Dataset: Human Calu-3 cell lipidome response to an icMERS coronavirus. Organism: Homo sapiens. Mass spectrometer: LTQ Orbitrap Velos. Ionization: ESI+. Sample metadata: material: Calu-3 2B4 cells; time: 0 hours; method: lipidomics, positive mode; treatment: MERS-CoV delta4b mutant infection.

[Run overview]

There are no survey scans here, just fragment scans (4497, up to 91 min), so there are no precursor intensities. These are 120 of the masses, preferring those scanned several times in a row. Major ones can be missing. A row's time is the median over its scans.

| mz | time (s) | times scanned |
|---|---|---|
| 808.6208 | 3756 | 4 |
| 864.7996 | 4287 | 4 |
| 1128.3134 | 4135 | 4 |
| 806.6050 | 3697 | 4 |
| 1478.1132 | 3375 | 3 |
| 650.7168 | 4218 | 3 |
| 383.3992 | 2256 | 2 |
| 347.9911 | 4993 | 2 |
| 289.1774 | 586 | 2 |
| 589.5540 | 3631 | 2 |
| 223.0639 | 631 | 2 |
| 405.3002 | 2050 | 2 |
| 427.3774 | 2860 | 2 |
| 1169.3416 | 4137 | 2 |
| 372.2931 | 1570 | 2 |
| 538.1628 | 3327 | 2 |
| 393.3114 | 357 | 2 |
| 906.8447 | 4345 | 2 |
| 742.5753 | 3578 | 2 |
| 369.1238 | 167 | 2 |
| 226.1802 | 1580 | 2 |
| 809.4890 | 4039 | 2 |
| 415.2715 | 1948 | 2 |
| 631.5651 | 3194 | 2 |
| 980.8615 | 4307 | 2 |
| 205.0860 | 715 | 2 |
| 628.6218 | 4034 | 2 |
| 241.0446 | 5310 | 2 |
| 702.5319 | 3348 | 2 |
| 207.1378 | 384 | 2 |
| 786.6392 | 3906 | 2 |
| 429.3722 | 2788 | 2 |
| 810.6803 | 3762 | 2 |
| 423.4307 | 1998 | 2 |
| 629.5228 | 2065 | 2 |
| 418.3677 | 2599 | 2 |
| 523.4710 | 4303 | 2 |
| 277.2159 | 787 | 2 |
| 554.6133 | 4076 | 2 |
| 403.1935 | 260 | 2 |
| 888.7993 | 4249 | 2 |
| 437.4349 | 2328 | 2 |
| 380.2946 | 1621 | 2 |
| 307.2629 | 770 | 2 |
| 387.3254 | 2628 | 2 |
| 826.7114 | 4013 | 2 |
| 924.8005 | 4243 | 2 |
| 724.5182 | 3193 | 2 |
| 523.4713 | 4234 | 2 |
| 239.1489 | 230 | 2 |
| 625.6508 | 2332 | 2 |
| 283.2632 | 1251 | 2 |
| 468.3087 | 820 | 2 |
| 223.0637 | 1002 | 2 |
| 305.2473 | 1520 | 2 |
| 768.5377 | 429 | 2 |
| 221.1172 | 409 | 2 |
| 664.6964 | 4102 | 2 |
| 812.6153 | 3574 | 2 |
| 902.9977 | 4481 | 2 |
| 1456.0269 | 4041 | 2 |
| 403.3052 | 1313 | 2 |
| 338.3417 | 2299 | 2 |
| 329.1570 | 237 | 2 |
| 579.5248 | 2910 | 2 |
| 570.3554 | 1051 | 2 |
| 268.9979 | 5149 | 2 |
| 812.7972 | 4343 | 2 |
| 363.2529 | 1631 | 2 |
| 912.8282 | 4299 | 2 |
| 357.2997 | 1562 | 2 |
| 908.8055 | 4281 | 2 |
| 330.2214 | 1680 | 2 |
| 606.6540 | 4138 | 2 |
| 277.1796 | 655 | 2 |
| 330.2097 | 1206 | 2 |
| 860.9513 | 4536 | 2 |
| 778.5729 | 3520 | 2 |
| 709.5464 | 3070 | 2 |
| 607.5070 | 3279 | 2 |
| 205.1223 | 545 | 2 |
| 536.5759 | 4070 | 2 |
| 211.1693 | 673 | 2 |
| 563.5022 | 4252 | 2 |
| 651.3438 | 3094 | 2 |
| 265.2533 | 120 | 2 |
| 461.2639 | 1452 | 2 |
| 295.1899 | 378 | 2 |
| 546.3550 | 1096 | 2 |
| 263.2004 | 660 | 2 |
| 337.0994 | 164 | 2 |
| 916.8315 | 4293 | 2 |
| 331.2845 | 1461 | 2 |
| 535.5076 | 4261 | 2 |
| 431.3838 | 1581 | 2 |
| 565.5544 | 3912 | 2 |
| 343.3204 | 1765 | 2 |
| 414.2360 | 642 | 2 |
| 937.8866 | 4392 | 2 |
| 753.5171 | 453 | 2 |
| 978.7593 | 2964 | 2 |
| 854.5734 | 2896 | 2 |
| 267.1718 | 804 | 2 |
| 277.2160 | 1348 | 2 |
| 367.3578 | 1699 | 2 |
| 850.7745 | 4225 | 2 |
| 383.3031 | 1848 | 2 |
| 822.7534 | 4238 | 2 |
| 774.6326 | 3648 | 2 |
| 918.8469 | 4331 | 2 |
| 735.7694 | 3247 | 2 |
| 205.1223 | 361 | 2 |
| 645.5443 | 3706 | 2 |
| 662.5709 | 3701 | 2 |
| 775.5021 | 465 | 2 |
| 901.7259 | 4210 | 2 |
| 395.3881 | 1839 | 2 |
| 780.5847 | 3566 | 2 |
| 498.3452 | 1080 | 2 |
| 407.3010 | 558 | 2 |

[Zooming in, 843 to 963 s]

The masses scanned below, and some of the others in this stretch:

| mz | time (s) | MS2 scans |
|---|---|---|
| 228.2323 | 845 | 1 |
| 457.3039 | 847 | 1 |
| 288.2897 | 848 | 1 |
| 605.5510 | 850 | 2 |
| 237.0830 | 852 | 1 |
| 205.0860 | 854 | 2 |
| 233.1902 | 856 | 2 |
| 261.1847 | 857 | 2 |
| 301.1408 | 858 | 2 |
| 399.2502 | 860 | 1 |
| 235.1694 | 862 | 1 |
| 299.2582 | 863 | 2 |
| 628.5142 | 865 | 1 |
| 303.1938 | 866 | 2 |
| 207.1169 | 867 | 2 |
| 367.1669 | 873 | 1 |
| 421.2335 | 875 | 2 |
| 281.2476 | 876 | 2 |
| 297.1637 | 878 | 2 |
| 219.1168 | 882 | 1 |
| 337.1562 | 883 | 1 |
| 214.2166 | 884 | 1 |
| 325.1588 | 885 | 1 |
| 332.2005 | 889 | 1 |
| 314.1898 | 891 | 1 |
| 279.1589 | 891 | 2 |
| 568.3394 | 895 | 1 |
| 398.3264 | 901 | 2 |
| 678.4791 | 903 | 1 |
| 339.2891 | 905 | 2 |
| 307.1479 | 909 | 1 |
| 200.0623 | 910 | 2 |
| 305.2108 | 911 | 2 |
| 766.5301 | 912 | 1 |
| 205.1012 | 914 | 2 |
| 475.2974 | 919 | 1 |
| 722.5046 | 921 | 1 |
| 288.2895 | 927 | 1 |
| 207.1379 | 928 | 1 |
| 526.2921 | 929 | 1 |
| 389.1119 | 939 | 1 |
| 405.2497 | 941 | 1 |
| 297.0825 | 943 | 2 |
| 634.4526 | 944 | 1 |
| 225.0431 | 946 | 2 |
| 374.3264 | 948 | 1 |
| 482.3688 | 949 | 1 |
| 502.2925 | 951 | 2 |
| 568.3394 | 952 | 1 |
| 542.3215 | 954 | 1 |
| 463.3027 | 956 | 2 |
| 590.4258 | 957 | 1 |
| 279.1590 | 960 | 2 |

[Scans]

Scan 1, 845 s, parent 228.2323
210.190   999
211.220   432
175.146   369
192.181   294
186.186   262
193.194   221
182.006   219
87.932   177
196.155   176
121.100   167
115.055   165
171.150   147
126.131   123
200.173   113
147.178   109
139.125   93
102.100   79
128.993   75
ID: Ion formula probably C14H30NO+. This scan alone may not settle the call. Some main peaks are unassigned, so the spectrum may be mixed.

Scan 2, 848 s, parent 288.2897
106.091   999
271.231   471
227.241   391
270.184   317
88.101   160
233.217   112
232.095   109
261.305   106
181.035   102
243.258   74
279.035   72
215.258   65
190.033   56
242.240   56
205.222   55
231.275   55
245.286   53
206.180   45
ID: Ion formula probably C17H38NO2+. Some main peaks are unassigned, so the spectrum may be mixed.

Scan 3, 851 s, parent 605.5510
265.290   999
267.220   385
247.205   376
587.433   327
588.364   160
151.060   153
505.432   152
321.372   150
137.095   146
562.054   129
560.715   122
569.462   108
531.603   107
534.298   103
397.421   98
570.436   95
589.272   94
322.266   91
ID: Composition C39H73O4+; not identified further. This scan alone may not settle the call.

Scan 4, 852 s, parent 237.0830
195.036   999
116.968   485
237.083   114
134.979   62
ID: Likely inorganic or metal-containing ion. (p = 0.93)

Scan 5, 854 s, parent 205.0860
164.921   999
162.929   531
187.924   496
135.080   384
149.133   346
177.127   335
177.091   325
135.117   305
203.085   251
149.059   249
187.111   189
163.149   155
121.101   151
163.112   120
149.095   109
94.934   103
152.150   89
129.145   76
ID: Composition C12H13O3+; not identified further. This scan alone may not settle the call.

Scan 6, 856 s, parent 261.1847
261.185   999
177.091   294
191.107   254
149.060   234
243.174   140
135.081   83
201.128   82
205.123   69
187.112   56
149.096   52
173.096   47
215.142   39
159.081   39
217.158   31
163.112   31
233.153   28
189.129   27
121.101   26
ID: Likely formula C17H24O2 ([M+H]+, ion C17H25O2+). (p = 0.85).
Annotated peaks:
121.101 = C9H13+
135.081 = C9H11O+
149.060 = C9H9O2+
149.096 = C10H13O+
159.081 = C11H11O+
163.112 = C11H15O+ (C6H10O lost)
173.096 = C12H13O+ (C5H12O lost)
177.091 = C11H13O2+ (C6H12 lost)
187.112 = C13H15O+ (C4H10O lost)
191.107 = C12H15O2+ (C5H10 lost)
201.128 = C14H17O+ (C3H8O lost)
205.123 = C13H17O2+ (C4H8 lost)
215.142 = C15H19O+ (C2H6O lost)
217.158 = C15H21O+ (C2H4O lost)
233.153 = C15H21O2+ (C2H4 lost)
243.174 = C17H23O+ (H2O lost)
261.185 = C17H25O2+ (precursor)

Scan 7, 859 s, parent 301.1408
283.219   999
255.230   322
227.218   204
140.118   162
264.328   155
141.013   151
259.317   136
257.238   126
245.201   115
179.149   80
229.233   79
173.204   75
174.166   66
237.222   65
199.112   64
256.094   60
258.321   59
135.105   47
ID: Ion formula probably C16H22NaO4+. This scan alone may not settle the call. Some main peaks are unassigned, so the spectrum may be mixed.

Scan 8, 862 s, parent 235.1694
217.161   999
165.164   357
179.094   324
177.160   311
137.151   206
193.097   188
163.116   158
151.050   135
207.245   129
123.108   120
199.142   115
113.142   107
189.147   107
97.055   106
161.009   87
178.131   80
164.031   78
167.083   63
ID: Ion formula probably C15H23O2+. Some main peaks are unassigned, so the spectrum may be mixed.

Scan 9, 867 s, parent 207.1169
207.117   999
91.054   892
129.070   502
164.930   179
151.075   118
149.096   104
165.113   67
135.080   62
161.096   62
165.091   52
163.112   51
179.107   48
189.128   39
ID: Ion formula probably C16H15+. (p = 0.51).
Annotated peaks:
91.054 = C7H7+
129.070 = C10H9+ (C6H6 lost)
207.117 = C16H15+ (precursor)

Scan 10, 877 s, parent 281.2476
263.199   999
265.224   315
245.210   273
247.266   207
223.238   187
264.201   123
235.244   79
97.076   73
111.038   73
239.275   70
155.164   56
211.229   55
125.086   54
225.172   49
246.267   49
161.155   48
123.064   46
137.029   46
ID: Composition C18H33O2+; not identified further. This scan alone may not settle the call. Some main peaks are unassigned, so the spectrum may be mixed.

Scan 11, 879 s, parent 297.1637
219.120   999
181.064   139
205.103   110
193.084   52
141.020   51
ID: Composition C23H21+; not identified further. This scan alone may not settle the call. Some main peaks are unassigned, so the spectrum may be mixed.

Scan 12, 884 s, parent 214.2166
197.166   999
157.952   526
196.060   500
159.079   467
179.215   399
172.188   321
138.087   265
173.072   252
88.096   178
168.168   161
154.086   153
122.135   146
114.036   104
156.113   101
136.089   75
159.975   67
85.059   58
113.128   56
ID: Ion formula probably C13H28NO+. This scan alone may not settle the call. Some main peaks are unassigned, so the spectrum may be mixed.

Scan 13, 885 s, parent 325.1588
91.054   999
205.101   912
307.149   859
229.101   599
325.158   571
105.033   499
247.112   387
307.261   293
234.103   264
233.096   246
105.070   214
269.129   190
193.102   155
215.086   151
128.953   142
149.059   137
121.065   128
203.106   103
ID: Ion formula probably C24H21O+. (p = 0.78).
Annotated peaks:
91.054 = C7H7+
105.033 = C7H5O+
105.070 = C8H9+
121.065 = C8H9O+
193.102 = C15H13+
205.101 = C16H13+
215.086 = C17H11+
229.101 = C18H13+ (C6H8O lost)
233.096 = C17H13O+ (C7H8 lost)
234.103 = C17H14O+•
247.112 = C18H15O+ (C6H6 lost)
307.149 = C24H19+ (H2O lost)
325.158 = C24H21O+ (precursor)

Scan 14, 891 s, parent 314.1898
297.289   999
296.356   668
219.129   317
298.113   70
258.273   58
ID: Ion formula probably C23H24N+. Another ion of the same compound would help confirm this. Some main peaks are unassigned, so the spectrum may be mixed.

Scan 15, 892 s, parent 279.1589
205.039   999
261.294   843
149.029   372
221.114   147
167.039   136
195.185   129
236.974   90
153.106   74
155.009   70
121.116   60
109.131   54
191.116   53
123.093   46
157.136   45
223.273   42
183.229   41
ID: Composition C16H23O4+; not identified further. This scan alone may not settle the call. Some main peaks are unassigned, so the spectrum may be mixed.

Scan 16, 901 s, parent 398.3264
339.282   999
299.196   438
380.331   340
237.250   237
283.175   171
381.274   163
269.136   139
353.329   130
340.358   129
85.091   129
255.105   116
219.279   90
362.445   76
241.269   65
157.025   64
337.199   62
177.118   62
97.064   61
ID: Composition C23H44NO4+; not identified further. This scan alone may not settle the call. Some main peaks are unassigned, so the spectrum may be mixed.

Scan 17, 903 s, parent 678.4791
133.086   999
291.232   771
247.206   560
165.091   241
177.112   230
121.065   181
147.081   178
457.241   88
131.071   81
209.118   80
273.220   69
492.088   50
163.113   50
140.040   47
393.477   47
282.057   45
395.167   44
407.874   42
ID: [M+NH4]+ of C35H64O11; a weak lead is CCCCCCCCCc1ccc(OCCOCCOCCOCCOCCOCCOCCOCCOCCOCCO)cc1 or something close to it. (p = 0.52).
Annotated peaks:
121.065 = C8H9O+
131.071 = C6H11O3+
133.086 = C6H13O3+
147.081 = C10H11O+
165.091 = C10H13O2+
177.112 = C8H17O4+
209.118 = C12H17O3+
247.206 = C17H27O+
273.220 = C19H29O+
291.232 = C19H31O2+
Chance of each structure for C35H64O11 [M+NH4]+:
0.34 CCCCCCCCCc1ccc(OCCOCCOCCOCCOCCOCCOCCOCCOCCOCCO)cc1
0.06 CC(C)CC(C)CC(C)c1ccc(OCCOCCOCCOCCOCCOCCOCCOCCOCCOCCO)cc1
0.06 CCC(C)CCC(CC)c1ccc(OCCOCCOCCOCCOCCOCCOCCOCCOCCOCCO)cc1
0.04 CCCCCCC(C)(C)c1ccc(OCCOCCOCCOCCOCCOCCOCCOCCOCCOCCO)cc1
0.03 CC(C)CCCCCCc1ccc(OCCOCCOCCOCCOCCOCCOCCOCCOCCOCCO)cc1
0.47 not listed

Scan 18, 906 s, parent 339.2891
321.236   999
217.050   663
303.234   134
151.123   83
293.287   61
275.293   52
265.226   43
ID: Composition C21H39O3+; not identified further. This scan alone may not settle the call. Some main peaks are unassigned, so the spectrum may be mixed.

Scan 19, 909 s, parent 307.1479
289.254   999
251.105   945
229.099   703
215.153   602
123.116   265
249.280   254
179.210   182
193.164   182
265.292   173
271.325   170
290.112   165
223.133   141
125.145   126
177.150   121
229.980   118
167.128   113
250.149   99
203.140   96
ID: Ion formula probably C24H19+. This scan alone may not settle the call. Some main peaks are unassigned, so the spectrum may be mixed.

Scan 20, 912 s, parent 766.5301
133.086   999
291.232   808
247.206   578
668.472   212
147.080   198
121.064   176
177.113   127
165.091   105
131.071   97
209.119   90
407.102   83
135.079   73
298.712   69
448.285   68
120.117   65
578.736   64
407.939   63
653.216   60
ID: Composition C39H76NO13+; not identified further. (p = 0.97).
Annotated peaks:
121.064 = C8H9O+
131.071 = C6H11O3+
133.086 = C6H13O3+
147.080 = C10H11O+
165.091 = C10H13O2+
177.113 = C8H17O4+
247.206 = C17H27O+
291.232 = C19H31O2+
668.472 = C37H66NO9+

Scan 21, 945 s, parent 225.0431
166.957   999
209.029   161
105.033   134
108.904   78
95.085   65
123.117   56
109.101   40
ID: No confident formula. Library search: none.

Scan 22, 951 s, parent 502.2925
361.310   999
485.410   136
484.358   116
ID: Ion formula probably C25H45NO7P+. This scan alone may not settle the call. (p = 0.71).
Annotated peaks:
361.310 = C24H41O2+

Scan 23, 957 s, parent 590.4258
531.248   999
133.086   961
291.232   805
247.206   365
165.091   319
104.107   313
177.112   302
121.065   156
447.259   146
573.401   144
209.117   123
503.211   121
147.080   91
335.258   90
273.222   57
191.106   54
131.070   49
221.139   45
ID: Composition C31H60NO9+; not identified further. (p = 0.98).
Annotated peaks:
121.065 = C8H9O+
131.070 = C6H11O3+
147.080 = C10H11O+
165.091 = C10H13O2+
191.106 = C12H15O2+
209.117 = C12H17O3+
247.206 = C17H27O+
273.222 = C19H29O+
291.232 = C19H31O2+
447.259 = C22H39O9+
573.401 = C31H57O9+ (NH3 lost)

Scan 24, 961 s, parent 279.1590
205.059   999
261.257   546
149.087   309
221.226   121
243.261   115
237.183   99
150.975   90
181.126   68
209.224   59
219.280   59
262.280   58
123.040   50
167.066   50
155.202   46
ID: Composition C16H23O4+; not identified further. This scan alone may not settle the call. Some main peaks are unassigned, so the spectrum may be mixed.

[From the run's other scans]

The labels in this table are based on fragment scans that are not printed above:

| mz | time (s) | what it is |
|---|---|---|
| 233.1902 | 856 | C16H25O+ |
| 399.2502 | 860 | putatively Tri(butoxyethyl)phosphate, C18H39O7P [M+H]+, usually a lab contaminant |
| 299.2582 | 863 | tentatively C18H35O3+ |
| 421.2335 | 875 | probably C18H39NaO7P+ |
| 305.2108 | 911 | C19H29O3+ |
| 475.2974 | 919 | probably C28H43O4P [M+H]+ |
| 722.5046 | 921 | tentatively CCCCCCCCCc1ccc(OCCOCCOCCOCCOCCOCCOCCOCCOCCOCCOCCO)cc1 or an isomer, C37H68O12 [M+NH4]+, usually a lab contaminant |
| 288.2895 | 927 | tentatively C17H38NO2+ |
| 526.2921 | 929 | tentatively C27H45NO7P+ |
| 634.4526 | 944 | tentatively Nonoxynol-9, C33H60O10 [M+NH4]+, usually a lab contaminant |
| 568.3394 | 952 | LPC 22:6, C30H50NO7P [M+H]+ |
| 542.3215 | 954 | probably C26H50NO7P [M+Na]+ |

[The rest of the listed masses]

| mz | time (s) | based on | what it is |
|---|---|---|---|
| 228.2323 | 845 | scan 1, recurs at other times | tentatively C14H30NO+ (the spectrum may be mixed) (perhaps background, or a peak's tail) |
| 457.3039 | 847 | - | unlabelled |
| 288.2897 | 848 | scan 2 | tentatively C17H38NO2+ (the spectrum may be mixed) |
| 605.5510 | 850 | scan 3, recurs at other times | probably C39H73O4+ (perhaps background, or a peak's tail) |
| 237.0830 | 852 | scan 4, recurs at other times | probably an inorganic or metal-containing ion (perhaps background, or a peak's tail) |
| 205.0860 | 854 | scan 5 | probably C12H13O3+ |
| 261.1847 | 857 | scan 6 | probably C17H24O2 [M+H]+ |
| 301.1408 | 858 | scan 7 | tentatively C16H22NaO4+ (the spectrum may be mixed) |
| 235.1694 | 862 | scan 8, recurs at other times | tentatively C15H23O2+ (the spectrum may be mixed) (perhaps background, or a peak's tail) |
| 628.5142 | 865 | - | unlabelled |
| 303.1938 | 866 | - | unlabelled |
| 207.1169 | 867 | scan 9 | tentatively C16H15+ |
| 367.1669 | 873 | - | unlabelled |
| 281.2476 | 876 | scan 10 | probably C18H33O2+ (the spectrum may be mixed) |
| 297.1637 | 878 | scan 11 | probably C23H21+ (the spectrum may be mixed) |
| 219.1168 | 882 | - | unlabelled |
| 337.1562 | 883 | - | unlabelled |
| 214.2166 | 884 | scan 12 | tentatively C13H28NO+ (the spectrum may be mixed) |
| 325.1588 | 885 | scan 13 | tentatively C24H21O+ |
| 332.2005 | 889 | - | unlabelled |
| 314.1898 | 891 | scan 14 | tentatively C23H24N+ (the spectrum may be mixed) |
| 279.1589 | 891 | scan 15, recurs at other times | probably C16H23O4+ (the spectrum may be mixed) (perhaps background, or a peak's tail) |
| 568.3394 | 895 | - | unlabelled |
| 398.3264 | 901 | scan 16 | probably C23H44NO4+ (the spectrum may be mixed) |
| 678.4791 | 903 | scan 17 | tentatively CCCCCCCCCc1ccc(OCCOCCOCCOCCOCCOCCOCCOCCOCCOCCO)cc1 or an isomer, C35H64O11 [M+NH4]+, usually a lab contaminant |
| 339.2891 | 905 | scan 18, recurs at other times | probably C21H39O3+ (the spectrum may be mixed) (perhaps background, or a peak's tail) |
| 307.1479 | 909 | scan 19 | tentatively C24H19+ (the spectrum may be mixed) |
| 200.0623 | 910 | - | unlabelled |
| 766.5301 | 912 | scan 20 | C39H76NO13+ |
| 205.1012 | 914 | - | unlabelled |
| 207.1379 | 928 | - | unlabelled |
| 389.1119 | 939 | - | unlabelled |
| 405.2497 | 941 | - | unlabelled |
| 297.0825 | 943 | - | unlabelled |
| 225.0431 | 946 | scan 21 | unlabelled |
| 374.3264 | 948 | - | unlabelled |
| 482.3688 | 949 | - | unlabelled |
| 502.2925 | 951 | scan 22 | tentatively C25H45NO7P+ |
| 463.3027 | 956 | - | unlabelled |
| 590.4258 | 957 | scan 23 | C31H60NO9+ |
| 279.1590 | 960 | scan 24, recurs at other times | probably C16H23O4+ (the spectrum may be mixed) (perhaps background, or a peak's tail) |